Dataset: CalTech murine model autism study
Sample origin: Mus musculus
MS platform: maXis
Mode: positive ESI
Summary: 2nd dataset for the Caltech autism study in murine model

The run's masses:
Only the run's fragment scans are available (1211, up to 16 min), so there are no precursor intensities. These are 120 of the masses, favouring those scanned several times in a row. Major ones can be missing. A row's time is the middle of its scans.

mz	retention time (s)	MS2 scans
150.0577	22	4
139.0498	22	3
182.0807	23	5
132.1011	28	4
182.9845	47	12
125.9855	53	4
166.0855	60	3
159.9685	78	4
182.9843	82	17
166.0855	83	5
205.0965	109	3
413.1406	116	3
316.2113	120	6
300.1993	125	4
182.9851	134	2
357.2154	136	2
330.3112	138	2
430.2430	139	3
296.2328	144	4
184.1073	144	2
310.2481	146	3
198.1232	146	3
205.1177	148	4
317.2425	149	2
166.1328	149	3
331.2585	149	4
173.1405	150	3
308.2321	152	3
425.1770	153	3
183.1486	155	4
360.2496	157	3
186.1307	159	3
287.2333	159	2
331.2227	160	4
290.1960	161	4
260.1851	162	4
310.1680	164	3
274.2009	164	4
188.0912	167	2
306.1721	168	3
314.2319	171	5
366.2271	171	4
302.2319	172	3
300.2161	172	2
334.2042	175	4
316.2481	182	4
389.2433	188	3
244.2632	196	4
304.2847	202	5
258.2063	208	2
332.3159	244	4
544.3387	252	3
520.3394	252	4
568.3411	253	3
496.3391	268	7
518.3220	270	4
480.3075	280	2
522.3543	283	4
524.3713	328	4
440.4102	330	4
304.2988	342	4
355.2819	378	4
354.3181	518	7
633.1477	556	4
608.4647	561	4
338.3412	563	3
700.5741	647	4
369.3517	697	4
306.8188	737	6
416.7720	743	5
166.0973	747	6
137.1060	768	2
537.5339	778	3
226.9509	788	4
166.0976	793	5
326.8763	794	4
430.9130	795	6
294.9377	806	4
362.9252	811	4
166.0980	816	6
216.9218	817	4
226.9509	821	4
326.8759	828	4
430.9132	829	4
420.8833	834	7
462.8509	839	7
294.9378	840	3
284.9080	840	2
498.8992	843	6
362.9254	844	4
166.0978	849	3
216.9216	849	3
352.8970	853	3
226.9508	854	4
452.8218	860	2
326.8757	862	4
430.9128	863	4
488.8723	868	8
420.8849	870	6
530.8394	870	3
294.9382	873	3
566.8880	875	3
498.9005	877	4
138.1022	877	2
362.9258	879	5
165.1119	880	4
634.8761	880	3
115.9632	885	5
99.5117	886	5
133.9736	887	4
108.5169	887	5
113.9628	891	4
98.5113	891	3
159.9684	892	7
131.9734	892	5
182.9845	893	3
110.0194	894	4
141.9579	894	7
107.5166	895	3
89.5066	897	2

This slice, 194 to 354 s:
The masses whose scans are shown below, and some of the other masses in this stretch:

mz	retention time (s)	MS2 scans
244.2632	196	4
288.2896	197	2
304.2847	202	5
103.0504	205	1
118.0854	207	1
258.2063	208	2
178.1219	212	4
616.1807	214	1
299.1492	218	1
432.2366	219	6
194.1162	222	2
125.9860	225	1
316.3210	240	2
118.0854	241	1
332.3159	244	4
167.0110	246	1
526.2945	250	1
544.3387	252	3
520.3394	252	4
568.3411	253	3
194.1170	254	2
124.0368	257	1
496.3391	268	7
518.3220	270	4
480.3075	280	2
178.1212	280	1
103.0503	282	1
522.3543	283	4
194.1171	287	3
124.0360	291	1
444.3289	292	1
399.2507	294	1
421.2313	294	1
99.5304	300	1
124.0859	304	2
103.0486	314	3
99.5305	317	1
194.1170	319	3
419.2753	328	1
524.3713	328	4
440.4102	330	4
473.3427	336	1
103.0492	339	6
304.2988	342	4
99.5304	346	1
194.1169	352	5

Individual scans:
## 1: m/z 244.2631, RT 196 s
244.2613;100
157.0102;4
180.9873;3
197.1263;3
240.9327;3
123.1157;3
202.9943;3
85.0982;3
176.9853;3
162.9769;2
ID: Tentative composition C15H34NO+. This scan alone may not settle the call.

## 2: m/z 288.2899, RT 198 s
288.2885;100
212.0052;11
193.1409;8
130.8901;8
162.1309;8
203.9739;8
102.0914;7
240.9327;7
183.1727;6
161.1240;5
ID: Tentative composition C17H38NO2+. This scan alone may not settle the call.

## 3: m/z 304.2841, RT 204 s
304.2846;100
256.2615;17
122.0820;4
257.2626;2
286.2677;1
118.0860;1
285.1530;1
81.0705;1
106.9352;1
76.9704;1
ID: Tentatively N,N-bis(2-hydroxyethyl)tridecan-1-amine oxide, CCCCCCCCCCCCC[N+]([O-])(CCO)CCO or a related isomer (C17H37NO3, [M+H]+). Class: Organonitrogen compounds.
Peak formulas, by exact mass:
  118.0860 C5H12NO2+
  122.0820 C4H12NO3+
  256.2615 C16H34NO+ loss of CH4O2
  304.2846 C17H38NO3+ precursor
Candidates for C17H37NO3 [M+H]+, with the chance of each:
  N,N-bis(2-hydroxyethyl)tridecan-1-amine oxide, CCCCCCCCCCCCC[N+]([O-])(CCO)CCO (0.39)
  none of these (0.61)

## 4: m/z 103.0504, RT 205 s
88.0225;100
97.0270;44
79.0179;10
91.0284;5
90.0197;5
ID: Tentative composition C3H7N2O2+. Much of the strong signal is not assigned to this ion.

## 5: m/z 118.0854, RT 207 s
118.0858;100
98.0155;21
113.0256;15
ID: Tentative composition C5H12NO2+. This scan alone may not settle the call.

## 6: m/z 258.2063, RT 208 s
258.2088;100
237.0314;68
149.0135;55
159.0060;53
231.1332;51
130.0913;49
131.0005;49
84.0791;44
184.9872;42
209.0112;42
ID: No annotation.

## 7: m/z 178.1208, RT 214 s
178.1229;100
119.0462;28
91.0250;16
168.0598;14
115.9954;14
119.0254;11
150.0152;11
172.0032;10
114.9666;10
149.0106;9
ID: Tentative composition C11H16NO+. This scan alone may not settle the call.

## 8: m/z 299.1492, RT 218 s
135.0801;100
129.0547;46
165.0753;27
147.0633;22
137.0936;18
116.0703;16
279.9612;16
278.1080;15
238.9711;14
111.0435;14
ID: Tentative composition C15H23O6+. Much of the strong signal is not assigned to this ion.

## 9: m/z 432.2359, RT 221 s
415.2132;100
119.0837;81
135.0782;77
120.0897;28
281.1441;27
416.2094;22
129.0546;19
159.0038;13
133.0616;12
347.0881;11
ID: Tentative composition C24H34NO6+. Much of the strong signal is not assigned to this ion.

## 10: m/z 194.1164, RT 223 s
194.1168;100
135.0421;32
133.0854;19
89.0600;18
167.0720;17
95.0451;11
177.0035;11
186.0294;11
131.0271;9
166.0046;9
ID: Tentative composition C11H16NO2+. This scan alone may not settle the call.

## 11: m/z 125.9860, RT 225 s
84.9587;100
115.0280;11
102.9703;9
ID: Reads as calcium adduct ion (CaC3H4NO2+). This scan alone may not settle the call.

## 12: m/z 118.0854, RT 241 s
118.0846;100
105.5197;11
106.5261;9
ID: Tentative composition C5H12NO2+. This scan alone may not settle the call.

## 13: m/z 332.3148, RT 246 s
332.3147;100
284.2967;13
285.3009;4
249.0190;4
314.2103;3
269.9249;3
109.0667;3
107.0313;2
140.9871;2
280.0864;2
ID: Tentative composition C19H42NO3+.

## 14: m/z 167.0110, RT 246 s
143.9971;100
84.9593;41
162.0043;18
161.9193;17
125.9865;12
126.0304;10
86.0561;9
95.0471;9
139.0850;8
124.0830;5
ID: Likely inorganic or metal-containing ion.

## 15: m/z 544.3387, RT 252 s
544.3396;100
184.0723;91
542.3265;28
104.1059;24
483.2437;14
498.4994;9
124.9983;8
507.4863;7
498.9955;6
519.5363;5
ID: C28H51NO7P+; most likely C28H50NO7P as [M+H]+. No structure assigned. Class: Glycerophospholipids.
Peak formulas, by exact mass:
  104.1059 C5H14NO+
  124.9983 C2H6O4P+
  184.0723 C5H15NO4P+
  544.3396 C28H51NO7P+ precursor

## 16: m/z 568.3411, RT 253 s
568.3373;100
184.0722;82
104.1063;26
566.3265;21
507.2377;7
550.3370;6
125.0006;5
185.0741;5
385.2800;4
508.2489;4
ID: Tentatively the lipid LPC 22:6 (C30H50NO7P, [M+H]+).
Peak formulas, by exact mass:
  104.1063 C5H14NO+
  125.0006 C2H6O4P+
  184.0722 C5H15NO4P+
  568.3373 C30H51NO7P+ precursor

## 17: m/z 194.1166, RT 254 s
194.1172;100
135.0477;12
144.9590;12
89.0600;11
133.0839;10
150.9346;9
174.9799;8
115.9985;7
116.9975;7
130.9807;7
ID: Tentative composition C11H16NO2+. This scan alone may not settle the call.

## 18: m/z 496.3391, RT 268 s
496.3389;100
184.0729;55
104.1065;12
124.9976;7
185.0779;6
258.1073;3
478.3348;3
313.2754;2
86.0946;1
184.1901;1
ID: Fragments are those of a lysophosphatidylcholine. Mass fits LPC 16:0, C24H50NO7P, as [M+H]+.
Peak formulas, by exact mass:
  104.1065 C5H14NO+
  184.0729 C5H15NO4P+
  496.3389 C24H51NO7P+ precursor

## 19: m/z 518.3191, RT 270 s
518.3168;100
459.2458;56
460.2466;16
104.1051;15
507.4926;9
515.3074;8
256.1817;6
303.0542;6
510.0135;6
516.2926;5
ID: Elutes with scan 18, and together they fit one molecule, C24H50NO7P, as [M+H]+ there and [M+Na]+ here. Tentatively the lipid LPC 16:0 (C24H50NO7P, [M+Na]+).
Peak formulas, by exact mass:
  459.2458 C21H41NaO7P+ loss of C3H9N
  518.3168 C24H50NNaO7P+ precursor

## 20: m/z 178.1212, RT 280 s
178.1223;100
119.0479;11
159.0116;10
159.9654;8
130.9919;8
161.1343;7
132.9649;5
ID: Tentative composition C11H16NO+. This scan alone may not settle the call.

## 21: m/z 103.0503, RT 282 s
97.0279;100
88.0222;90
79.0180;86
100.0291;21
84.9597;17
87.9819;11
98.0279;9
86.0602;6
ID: Tentative composition C3H7N2O2+. Much of the strong signal is not assigned to this ion.

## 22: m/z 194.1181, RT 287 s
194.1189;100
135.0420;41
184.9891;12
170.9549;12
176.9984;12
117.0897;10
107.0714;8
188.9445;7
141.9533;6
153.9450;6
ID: Composition C11H16NO2+; not identified further. This scan alone may not settle the call.

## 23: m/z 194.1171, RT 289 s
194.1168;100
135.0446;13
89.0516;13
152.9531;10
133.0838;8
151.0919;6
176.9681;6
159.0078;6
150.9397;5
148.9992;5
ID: Tentative composition C11H16NO2+.

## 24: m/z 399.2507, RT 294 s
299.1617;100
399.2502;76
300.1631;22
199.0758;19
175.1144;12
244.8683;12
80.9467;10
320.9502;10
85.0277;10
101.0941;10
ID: Tentatively Tri(butoxyethyl)phosphate, CCCCOCCOP(=O)(OCCOCCCC)OCCOCCCC or a related isomer (C18H39O7P, [M+H]+). Class: Organic phosphoric acids and derivatives.
Peak formulas, by exact mass:
  85.0277 C4H5O2+
  299.1617 C12H28O6P+
  399.2502 C18H40O7P+ precursor
Candidates for C18H39O7P [M+H]+, with the chance of each:
  Tri(butoxyethyl)phosphate, CCCCOCCOP(=O)(OCCOCCCC)OCCOCCCC (0.64)
  tris[1-(2-methylpropoxy)ethyl] phosphate, CC(C)COC(C)OP(=O)(OC(C)OCC(C)C)OC(C)OCC(C)C (0.06)
  none of these (0.30)

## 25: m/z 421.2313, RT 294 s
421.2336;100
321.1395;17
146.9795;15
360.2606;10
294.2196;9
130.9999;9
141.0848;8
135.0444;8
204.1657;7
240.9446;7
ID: Elutes with scan 24, and together they fit one molecule, C18H39O7P, as [M+H]+ there and [M+Na]+ here. So this ion is probably C18H39NaO7P+.

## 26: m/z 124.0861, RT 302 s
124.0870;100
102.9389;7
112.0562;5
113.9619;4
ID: Tentative composition C6H10N3+. This scan alone may not settle the call.

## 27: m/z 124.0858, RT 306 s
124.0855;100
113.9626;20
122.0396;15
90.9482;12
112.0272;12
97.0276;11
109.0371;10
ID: Tentative composition C6H10N3+. This scan alone may not settle the call.

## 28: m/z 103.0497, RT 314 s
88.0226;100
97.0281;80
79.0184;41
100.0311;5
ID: Tentative composition C3H7N2O2+. This scan alone may not settle the call. Much of the strong signal is not assigned to this ion.

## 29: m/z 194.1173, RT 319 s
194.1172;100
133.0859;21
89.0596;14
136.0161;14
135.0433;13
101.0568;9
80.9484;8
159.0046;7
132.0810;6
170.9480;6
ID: Tentative composition C11H16NO2+.

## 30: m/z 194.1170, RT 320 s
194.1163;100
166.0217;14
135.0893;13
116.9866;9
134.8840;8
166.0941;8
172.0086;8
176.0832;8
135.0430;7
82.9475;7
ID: Tentative composition C11H16NO2+. This scan alone may not settle the call.

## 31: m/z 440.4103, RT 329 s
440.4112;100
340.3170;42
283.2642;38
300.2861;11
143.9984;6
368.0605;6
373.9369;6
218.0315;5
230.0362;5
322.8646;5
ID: Tentative composition C27H54NO3+.

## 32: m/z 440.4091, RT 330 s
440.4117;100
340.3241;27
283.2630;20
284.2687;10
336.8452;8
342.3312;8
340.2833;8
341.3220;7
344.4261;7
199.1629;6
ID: Tentative composition C27H54NO3+. This scan alone may not settle the call.

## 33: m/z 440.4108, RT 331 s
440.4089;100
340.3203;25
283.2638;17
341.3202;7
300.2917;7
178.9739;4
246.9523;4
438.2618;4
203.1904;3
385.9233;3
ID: Tentative composition C27H54NO3+.

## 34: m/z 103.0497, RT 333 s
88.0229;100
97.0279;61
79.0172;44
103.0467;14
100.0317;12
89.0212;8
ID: Tentative composition C3H7N2O2+. This scan alone may not settle the call. Much of the strong signal is not assigned to this ion.

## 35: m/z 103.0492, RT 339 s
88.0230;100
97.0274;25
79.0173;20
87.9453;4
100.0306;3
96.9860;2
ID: Tentative composition C3H7N2O2+. This scan alone may not settle the call. Much of the strong signal is not assigned to this ion.

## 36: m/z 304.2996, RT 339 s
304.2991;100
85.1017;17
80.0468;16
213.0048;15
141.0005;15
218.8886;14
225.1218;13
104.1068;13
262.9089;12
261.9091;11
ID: Tentative composition C21H38N+.

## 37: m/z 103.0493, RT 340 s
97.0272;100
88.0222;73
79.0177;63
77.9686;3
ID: Tentative composition C3H7N2O2+. This scan alone may not settle the call. Much of the strong signal is not assigned to this ion.

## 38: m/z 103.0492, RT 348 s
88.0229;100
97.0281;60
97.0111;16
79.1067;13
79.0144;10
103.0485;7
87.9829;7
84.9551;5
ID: Tentative composition C3H7N2O2+. This scan alone may not settle the call. Much of the strong signal is not assigned to this ion.

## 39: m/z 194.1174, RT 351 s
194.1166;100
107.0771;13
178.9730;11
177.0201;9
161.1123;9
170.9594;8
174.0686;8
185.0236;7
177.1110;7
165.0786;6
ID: C11H16NO2+; most likely C11H15NO2 as [M+H]+. No structure assigned.

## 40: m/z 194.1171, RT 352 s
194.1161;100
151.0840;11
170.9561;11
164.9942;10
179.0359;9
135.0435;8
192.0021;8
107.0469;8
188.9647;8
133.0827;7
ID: Tentative composition C11H16NO2+.

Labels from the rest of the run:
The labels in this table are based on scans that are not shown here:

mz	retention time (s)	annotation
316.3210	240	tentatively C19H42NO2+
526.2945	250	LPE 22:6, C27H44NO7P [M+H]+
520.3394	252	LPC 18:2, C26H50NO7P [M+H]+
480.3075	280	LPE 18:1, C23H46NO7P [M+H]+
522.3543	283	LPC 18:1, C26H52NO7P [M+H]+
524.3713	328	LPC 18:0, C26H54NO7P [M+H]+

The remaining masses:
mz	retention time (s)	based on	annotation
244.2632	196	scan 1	tentatively C15H34NO+
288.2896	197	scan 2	tentatively C17H38NO2+
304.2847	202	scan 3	tentatively N,N-bis(2-hydroxyethyl)tridecan-1-amine oxide or an isomer, C17H37NO3 [M+H]+, usually a lab contaminant
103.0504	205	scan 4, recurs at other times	tentatively C3H7N2O2+ (the spectrum may be mixed) (perhaps background, or a peak's tail)
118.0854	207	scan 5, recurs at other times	tentatively C5H12NO2+ (perhaps background, or a peak's tail)
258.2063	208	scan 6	no label
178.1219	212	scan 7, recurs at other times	tentatively C11H16NO+ (perhaps background, or a peak's tail)
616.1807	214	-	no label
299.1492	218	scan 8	tentatively C15H23O6+ (the spectrum may be mixed)
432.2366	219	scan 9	tentatively C24H34NO6+ (the spectrum may be mixed)
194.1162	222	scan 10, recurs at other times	tentatively C11H16NO2+ (perhaps background, or a peak's tail)
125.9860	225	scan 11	probably a calcium adduct ion
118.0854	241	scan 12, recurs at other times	tentatively C5H12NO2+ (perhaps background, or a peak's tail)
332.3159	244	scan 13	tentatively C19H42NO3+
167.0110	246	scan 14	probably an inorganic or metal-containing ion
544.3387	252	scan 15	probably C28H50NO7P [M+H]+
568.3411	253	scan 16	tentatively LPC 22:6, C30H50NO7P [M+H]+
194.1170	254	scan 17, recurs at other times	tentatively C11H16NO2+ (perhaps background, or a peak's tail)
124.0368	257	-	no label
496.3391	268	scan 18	LPC 16:0, C24H50NO7P [M+H]+
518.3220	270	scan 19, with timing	probably [M+Na]+ of the molecule that gives 496.3391 (LPC 16:0)
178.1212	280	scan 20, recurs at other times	tentatively C11H16NO+ (perhaps background, or a peak's tail)
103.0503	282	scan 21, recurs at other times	tentatively C3H7N2O2+ (the spectrum may be mixed) (perhaps background, or a peak's tail)
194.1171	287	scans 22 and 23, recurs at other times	probably C11H16NO2+ (perhaps background, or a peak's tail)
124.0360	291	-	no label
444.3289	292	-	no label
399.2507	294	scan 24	tentatively Tri(butoxyethyl)phosphate or an isomer, C18H39O7P [M+H]+, usually a lab contaminant
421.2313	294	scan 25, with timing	probably [M+Na]+ of the molecule that gives 399.2507 (tentatively Tri(butoxyethyl)phosphate or an isomer), usually a lab contaminant
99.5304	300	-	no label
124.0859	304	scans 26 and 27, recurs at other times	tentatively C6H10N3+ (perhaps background, or a peak's tail)
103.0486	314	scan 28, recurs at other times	tentatively C3H7N2O2+ (the spectrum may be mixed) (perhaps background, or a peak's tail)
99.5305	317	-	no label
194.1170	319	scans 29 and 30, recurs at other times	tentatively C11H16NO2+ (perhaps background, or a peak's tail)
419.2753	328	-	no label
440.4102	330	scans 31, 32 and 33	tentatively C27H54NO3+
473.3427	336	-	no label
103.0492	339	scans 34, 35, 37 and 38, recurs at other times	tentatively C3H7N2O2+ (the spectrum may be mixed) (perhaps background, or a peak's tail)
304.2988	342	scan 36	tentatively C21H38N+
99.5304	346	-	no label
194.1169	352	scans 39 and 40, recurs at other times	probably C11H15NO2 [M+H]+ (perhaps background, or a peak's tail)

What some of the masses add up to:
- At 268 s, 2 masses probably come from one molecule, LPC 16:0 (C24H50NO7P): 496.3391 [M+H]+ and 518.3220 [M+Na]+.
- At 294 s, 2 masses probably come from one molecule, tentatively Tri(butoxyethyl)phosphate or an isomer (C18H39O7P), usually a lab contaminant: 399.2507 [M+H]+ and 421.2313 [M+Na]+.